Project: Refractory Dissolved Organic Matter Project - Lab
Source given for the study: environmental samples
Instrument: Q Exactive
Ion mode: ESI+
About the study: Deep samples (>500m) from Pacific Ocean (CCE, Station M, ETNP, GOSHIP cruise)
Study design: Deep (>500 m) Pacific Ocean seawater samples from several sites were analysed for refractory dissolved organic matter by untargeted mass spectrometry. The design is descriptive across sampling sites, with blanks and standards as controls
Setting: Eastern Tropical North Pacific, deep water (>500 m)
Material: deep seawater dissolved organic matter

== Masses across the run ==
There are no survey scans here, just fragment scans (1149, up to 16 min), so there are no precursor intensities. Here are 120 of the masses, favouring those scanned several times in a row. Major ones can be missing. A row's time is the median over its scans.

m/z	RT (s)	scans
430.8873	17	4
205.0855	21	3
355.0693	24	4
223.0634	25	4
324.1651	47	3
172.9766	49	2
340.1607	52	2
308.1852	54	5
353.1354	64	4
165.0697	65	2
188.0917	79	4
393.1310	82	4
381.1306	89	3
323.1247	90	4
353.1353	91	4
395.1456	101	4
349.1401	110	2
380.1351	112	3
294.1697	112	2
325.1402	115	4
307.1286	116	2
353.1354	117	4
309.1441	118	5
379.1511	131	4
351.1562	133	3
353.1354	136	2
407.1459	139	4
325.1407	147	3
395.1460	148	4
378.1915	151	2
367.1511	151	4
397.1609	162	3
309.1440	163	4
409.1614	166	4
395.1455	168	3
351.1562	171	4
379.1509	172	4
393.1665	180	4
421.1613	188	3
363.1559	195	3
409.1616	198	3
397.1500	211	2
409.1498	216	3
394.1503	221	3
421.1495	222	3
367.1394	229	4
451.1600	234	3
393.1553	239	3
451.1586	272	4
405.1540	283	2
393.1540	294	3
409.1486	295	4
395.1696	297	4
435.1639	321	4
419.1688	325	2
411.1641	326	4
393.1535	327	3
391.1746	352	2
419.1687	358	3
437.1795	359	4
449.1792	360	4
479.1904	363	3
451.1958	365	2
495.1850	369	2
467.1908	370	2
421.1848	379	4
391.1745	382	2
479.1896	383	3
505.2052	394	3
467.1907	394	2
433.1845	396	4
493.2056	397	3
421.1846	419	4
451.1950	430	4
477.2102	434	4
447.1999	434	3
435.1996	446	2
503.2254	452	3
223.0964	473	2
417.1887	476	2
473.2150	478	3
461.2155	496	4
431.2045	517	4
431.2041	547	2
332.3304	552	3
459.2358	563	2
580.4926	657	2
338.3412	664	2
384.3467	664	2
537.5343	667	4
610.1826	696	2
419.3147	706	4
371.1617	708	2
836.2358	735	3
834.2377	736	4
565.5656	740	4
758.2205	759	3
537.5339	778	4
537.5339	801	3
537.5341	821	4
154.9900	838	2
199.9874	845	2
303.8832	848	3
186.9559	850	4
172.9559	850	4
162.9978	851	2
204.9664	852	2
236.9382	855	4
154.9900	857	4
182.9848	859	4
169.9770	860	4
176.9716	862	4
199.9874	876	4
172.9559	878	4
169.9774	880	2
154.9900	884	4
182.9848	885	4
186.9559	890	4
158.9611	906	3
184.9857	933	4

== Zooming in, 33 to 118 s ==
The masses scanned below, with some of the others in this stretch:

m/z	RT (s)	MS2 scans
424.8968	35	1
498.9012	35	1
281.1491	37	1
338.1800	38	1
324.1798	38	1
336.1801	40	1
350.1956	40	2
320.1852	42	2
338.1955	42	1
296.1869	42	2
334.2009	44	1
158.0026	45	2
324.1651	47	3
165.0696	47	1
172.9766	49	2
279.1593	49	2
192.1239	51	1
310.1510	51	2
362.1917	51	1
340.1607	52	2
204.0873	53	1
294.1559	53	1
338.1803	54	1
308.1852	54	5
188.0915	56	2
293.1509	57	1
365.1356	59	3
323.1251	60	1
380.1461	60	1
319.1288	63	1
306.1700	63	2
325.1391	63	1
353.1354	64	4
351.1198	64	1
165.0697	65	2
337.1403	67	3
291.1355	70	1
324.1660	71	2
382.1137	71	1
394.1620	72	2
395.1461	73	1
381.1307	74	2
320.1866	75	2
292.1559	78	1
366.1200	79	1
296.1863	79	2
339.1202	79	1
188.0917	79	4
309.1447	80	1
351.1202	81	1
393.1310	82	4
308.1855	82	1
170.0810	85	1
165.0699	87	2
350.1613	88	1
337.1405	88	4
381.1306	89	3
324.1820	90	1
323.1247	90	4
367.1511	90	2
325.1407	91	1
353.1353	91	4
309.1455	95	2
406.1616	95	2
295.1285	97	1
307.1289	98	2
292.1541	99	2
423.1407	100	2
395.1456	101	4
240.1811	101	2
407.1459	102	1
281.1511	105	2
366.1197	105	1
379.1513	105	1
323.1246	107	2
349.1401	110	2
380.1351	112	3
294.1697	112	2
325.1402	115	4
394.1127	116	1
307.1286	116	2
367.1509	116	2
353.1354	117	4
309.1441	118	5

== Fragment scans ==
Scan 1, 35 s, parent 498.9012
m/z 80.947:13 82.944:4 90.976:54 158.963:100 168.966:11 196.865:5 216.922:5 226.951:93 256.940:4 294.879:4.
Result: Likely salt cluster ion.

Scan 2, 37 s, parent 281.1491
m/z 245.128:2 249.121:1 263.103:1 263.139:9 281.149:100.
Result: Best ion formula, uncertain: C14H21N2O4+.
Structure candidates for C14H20N2O4 [M+H]+, most likely first:
  O=C(O)CCCCCCCC(=O)Nc1ncccc1O (in silico) 0.06
  CCC(C)C(N=Cc1c(CO)cnc(C)c1O)C(=O)O 0.04
  not listed 0.90
Peak formulas, by exact mass:
  m/z 281.149 C14H21N2O4+ precursor
  m/z 263.139 C14H19N2O3+ (loss of H2O)
  m/z 249.121 C13H17N2O3+ (loss of CH4O)
  m/z 245.128 C14H17N2O2+ (loss of 2 H2O)

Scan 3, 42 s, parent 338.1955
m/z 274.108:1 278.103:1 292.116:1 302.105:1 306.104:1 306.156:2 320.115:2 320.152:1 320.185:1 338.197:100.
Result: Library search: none. No formula scored well. Neutral losses: H2O to 320.185.

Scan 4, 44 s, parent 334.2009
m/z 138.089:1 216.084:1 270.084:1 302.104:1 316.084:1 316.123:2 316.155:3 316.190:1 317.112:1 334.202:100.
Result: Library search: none. No formula scored well. Neutral losses: H2O to 316.190.

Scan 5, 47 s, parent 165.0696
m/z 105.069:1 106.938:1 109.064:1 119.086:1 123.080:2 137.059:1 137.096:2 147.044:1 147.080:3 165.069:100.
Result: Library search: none. No formula scored well.

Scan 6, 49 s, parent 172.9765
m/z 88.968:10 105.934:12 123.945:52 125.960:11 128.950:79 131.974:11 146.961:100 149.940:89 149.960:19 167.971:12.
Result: Likely inorganic or metal-containing ion.

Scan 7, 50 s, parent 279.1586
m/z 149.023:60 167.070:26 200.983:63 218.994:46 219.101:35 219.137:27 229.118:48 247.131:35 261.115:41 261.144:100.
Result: Composition C16H23O4+; not identified further.

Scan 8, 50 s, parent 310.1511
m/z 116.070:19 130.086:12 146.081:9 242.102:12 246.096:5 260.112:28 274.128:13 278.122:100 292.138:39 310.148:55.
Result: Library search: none. No formula scored well. Fragments with one fitting formula: 146.081 C6H12NO3+, 130.086 C6H12NO2+, 116.070 C5H10NO2+.

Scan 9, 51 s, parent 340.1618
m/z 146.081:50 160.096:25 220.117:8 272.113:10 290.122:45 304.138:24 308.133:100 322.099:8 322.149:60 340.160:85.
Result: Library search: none. No formula scored well. Fragments with one fitting formula: 160.096 C7H14NO3+, 146.081 C6H12NO3+.

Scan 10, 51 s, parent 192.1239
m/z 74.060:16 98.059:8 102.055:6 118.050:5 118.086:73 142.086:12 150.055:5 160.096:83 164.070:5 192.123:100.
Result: Ion C8H18NO4+, likely [M+H]+ of C8H17NO4; structure open.
Peak formulas, by exact mass:
  m/z 192.123 C8H18NO4+ precursor
  m/z 160.096 C7H14NO3+ (loss of CH4O)
  m/z 142.086 C7H12NO2+
  m/z 118.086 C5H12NO2+ (loss of C3H6O2)
  m/z 118.050 C4H8NO3+ (loss of C4H10O)
  m/z 102.055 C4H8NO2+ (loss of C4H10O2)
  m/z 98.059 C5H8NO+
  m/z 74.060 C3H8NO+

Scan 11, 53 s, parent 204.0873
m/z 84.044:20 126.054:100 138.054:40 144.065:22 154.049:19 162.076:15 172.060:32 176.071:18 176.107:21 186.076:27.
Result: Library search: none. No formula scored well. Neutral losses: H2O to 186.076, CH4O to 172.060, C2H2O to 162.076, C2H4O2 to 144.065. Fragments with one fitting formula: 144.065 C6H10NO3+, 138.054 C7H8NO2+, 126.054 C6H8NO2+, 84.044 C4H6NO+. Often a marker: 84.044 (glutamate or glutamine fragment); isomers are possible.

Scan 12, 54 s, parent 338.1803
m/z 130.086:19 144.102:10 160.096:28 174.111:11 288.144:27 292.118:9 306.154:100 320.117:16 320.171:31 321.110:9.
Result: Ion C14H28NO8+, likely [M+H]+ of C14H27NO8; structure open.
Peak formulas, by exact mass:
  m/z 306.154 C13H24NO7+ (loss of CH4O)
  m/z 288.144 C13H22NO6+
  m/z 174.111 C8H16NO3+
  m/z 160.096 C7H14NO3+
  m/z 144.102 C7H14NO2+
  m/z 130.086 C6H12NO2+

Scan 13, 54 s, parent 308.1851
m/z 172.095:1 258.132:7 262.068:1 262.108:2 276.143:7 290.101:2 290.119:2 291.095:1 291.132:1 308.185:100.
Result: Best ion formula, uncertain: C17H26NO4+.

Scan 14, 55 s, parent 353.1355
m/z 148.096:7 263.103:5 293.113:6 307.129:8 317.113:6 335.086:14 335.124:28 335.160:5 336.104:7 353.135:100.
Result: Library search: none. No formula scored well. Neutral losses: H2O to 335.124, 2 H2O to 317.113, CH2O2 to 307.129, C2H4O2 to 293.113. Fragments with one fitting formula: 148.096 C6H14NO3+.

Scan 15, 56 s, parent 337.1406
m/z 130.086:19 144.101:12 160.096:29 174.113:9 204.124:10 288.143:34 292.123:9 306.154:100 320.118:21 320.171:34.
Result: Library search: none. No formula scored well. Fragments with one fitting formula: 160.096 C7H14NO3+, 144.101 C7H14NO2+, 130.086 C6H12NO2+.

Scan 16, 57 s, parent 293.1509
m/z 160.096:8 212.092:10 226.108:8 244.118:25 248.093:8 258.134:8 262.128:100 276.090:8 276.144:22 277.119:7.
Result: Probably not a sample metabolite as such: calcium adduct ion, CaC12H26N2O2Na+.

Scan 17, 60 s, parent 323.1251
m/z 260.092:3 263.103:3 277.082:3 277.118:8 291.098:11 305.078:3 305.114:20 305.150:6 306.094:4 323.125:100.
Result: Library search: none. Formula candidates: C13H24O7P+, score 0.78; C18H20NaO4+, score 0.15. Top candidate: [M+H]+ of C13H23O7P. If C13H24O7P+: assigned ions: 305.114 C13H22O6P+, 291.098 C12H20O6P+, 277.118 C12H22O5P+, 277.082 C11H18O6P+, 263.103 C11H20O5P+. Neutral losses: H2O to 305.114, CH4O to 291.098, C2H6O to 277.082, C2H4O2 to 263.103.

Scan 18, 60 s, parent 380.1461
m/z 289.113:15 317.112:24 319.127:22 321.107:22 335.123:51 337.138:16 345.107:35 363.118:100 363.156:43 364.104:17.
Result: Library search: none. No formula scored well. Neutral losses: NH3 to 363.118, H2O + NH3 to 345.107.

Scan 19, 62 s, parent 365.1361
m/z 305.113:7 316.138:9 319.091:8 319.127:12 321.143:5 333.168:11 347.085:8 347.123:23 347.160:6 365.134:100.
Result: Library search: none. No formula scored well.

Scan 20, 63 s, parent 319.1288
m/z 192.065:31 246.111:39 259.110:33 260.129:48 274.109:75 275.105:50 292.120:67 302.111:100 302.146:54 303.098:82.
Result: Best ion formula, uncertain: C16H19N2O5+. This ion alone may not settle the call.

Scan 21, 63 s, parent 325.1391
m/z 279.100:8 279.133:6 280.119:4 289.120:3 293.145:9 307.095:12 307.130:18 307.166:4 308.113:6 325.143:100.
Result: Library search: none. No formula scored well. Neutral losses: NH3 to 308.113, CH2O2 to 279.133.

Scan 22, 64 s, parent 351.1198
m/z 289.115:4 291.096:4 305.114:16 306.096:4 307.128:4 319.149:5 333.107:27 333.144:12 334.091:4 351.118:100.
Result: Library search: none. No formula scored well. Neutral losses: CH2O2 to 305.114.

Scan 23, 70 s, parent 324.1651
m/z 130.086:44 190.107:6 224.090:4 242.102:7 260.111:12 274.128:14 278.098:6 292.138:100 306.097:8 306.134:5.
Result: Ion C13H26NO8+, likely [M+H]+ of C13H25NO8; structure open. Likely class: Organooxygen compounds.
Peak formulas, by exact mass:
  m/z 292.138 C12H22NO7+ (loss of CH4O)
  m/z 274.128 C12H20NO6+
  m/z 260.111 C11H18NO6+
  m/z 242.102 C11H16NO5+
  m/z 224.090 C11H14NO4+
  m/z 190.107 C8H16NO4+
  m/z 130.086 C6H12NO2+

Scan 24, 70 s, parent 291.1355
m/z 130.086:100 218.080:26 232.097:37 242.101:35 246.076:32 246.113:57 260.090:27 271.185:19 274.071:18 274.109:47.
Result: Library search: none. No formula scored well. Neutral losses: NH3 to 274.109, CH3NO to 246.113, C2H7N to 246.076. Fragments with one fitting formula: 130.086 C6H12NO2+.

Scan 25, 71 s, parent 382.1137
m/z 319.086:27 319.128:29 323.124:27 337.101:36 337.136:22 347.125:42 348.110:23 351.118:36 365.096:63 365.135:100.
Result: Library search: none. No formula scored well.

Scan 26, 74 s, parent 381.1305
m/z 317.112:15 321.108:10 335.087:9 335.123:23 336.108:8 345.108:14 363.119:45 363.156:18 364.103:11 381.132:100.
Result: Likely metal adduct ion.

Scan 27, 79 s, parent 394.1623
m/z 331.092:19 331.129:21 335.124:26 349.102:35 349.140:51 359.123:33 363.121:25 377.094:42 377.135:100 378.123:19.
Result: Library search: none. No formula scored well. Neutral losses: NH3 to 377.135, H2O + NH3 to 359.123, CH3NO to 349.140.

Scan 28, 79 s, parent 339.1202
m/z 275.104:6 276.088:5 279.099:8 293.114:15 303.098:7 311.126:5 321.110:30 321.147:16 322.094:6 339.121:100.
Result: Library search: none. No formula scored well. Neutral losses: 2 H2O to 303.098, CH2O2 to 293.114, C2H4O2 to 279.099, CH2O2 + H2O to 275.104.

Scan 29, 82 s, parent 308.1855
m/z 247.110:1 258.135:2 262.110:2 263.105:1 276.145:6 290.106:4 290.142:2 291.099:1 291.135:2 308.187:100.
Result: Probably not a sample metabolite as such: calcium adduct ion, CaC12H29N4ONa+.

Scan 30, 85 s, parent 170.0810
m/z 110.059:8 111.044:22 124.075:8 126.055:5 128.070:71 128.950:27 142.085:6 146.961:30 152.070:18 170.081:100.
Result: Composition C8H12NO3+; not identified further.
Peak formulas, by exact mass:
  m/z 170.081 C8H12NO3+ precursor
  m/z 152.070 C8H10NO2+ (loss of H2O)
  m/z 142.085 C7H12NO2+ (loss of CO)
  m/z 128.070 C6H10NO2+ (loss of C2H2O)
  m/z 126.055 C6H8NO2+ (loss of C2H4O)
  m/z 124.075 C7H10NO+ (loss of CH2O2)
  m/z 111.044 C6H7O2+ (loss of C2H5NO)
  m/z 110.059 C6H8NO+ (loss of C2H4O2)

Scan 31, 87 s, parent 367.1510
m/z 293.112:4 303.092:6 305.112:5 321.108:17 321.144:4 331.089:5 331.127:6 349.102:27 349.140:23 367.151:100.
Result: Best ion formula, uncertain: C17H23N2O7+. A better scan would help confirm this.

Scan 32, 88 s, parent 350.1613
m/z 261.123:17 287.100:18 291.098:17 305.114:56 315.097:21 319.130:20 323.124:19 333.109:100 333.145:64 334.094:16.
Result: Likely metal adduct ion.

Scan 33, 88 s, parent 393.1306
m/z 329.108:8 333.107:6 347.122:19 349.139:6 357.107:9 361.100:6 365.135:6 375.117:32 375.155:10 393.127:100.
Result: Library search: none. No formula scored well. Neutral losses: CO to 365.135.

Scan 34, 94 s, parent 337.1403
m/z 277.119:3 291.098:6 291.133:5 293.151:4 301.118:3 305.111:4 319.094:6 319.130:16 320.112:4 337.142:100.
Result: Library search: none. No formula scored well. Neutral losses: H2O to 319.130, 2 H2O to 301.118, CH2O2 to 291.133, C2H6O to 291.098.

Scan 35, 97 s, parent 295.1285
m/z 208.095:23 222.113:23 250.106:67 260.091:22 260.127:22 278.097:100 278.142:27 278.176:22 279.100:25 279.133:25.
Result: Composition C14H19N2O5+; not identified further. A better scan would help confirm this. Much of the strong signal is not assigned to this ion.

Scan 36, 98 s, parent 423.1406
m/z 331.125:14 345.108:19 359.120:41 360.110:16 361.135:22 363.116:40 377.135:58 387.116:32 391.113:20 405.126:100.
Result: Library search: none. No formula scored well. Neutral losses: CH4O to 391.113, CH2O2 to 377.135.

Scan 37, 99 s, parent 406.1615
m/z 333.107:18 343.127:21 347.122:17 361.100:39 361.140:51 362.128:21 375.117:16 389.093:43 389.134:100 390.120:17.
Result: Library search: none. No formula scored well. Neutral losses: NH3 to 389.134, CH5N to 375.117, CH3NO to 361.140.

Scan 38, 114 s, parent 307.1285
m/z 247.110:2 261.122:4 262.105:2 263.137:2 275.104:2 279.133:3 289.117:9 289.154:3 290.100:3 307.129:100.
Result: Composition C15H19N2O5+; not identified further.
Peak formulas, by exact mass:
  m/z 307.129 C15H19N2O5+ precursor
  m/z 290.100 C15H16NO5+ (loss of NH3)
  m/z 289.117 C15H17N2O4+ (loss of H2O)
  m/z 279.133 C14H19N2O4+ (loss of CO)
  m/z 262.105 C14H16NO4+ (loss of CH3NO)
  m/z 261.122 C14H17N2O3+ (loss of CH2O2)

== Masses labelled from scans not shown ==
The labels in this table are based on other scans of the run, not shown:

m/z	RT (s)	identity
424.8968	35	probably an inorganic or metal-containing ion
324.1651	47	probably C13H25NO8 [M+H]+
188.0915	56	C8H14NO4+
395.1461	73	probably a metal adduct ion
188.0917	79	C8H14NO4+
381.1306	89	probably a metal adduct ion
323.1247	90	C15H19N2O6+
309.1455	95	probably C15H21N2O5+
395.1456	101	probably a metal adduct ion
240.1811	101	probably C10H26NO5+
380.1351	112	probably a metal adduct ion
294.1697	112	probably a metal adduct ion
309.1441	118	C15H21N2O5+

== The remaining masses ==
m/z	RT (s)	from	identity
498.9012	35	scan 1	probably a salt cluster ion
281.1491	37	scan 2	tentatively C14H21N2O4+
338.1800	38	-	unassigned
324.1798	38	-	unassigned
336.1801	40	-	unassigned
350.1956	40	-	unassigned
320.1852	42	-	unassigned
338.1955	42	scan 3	unassigned
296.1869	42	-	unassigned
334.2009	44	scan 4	unassigned
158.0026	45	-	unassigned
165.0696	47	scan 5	unassigned
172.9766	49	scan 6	probably an inorganic or metal-containing ion
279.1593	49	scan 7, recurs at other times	probably C16H23O4+ (perhaps background, or a peak's tail)
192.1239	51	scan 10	probably C8H17NO4 [M+H]+
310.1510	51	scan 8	unassigned
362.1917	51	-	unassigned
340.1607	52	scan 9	unassigned
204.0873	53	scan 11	unassigned
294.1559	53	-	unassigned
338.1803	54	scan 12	probably C14H27NO8 [M+H]+
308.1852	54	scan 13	tentatively C17H26NO4+
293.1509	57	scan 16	probably a calcium adduct ion
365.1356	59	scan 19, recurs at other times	unassigned (perhaps background, or a peak's tail)
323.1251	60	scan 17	unassigned
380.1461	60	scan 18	unassigned
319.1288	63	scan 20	tentatively C16H19N2O5+
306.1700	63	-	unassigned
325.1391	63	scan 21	unassigned
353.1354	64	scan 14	unassigned
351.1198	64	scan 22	unassigned
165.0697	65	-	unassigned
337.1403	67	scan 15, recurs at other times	unassigned (perhaps background, or a peak's tail)
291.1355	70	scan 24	unassigned
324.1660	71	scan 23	probably C13H25NO8 [M+H]+
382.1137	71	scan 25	unassigned
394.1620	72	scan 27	unassigned
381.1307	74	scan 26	probably a metal adduct ion
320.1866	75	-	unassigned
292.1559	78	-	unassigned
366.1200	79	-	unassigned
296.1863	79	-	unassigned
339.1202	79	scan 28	unassigned
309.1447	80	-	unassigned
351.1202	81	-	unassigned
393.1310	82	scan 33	unassigned
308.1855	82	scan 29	probably a calcium adduct ion
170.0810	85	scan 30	C8H12NO3+
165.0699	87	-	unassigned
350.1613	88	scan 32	probably a metal adduct ion
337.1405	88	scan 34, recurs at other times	unassigned (perhaps background, or a peak's tail)
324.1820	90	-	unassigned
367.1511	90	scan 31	tentatively C17H23N2O7+
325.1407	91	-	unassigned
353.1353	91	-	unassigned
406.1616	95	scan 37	unassigned
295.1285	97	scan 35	probably C14H19N2O5+ (the spectrum may be mixed)
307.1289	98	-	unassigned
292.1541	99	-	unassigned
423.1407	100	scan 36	unassigned
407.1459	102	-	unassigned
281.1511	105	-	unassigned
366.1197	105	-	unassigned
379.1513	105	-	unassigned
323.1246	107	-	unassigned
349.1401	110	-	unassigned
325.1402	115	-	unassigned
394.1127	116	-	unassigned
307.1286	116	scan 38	C15H19N2O5+
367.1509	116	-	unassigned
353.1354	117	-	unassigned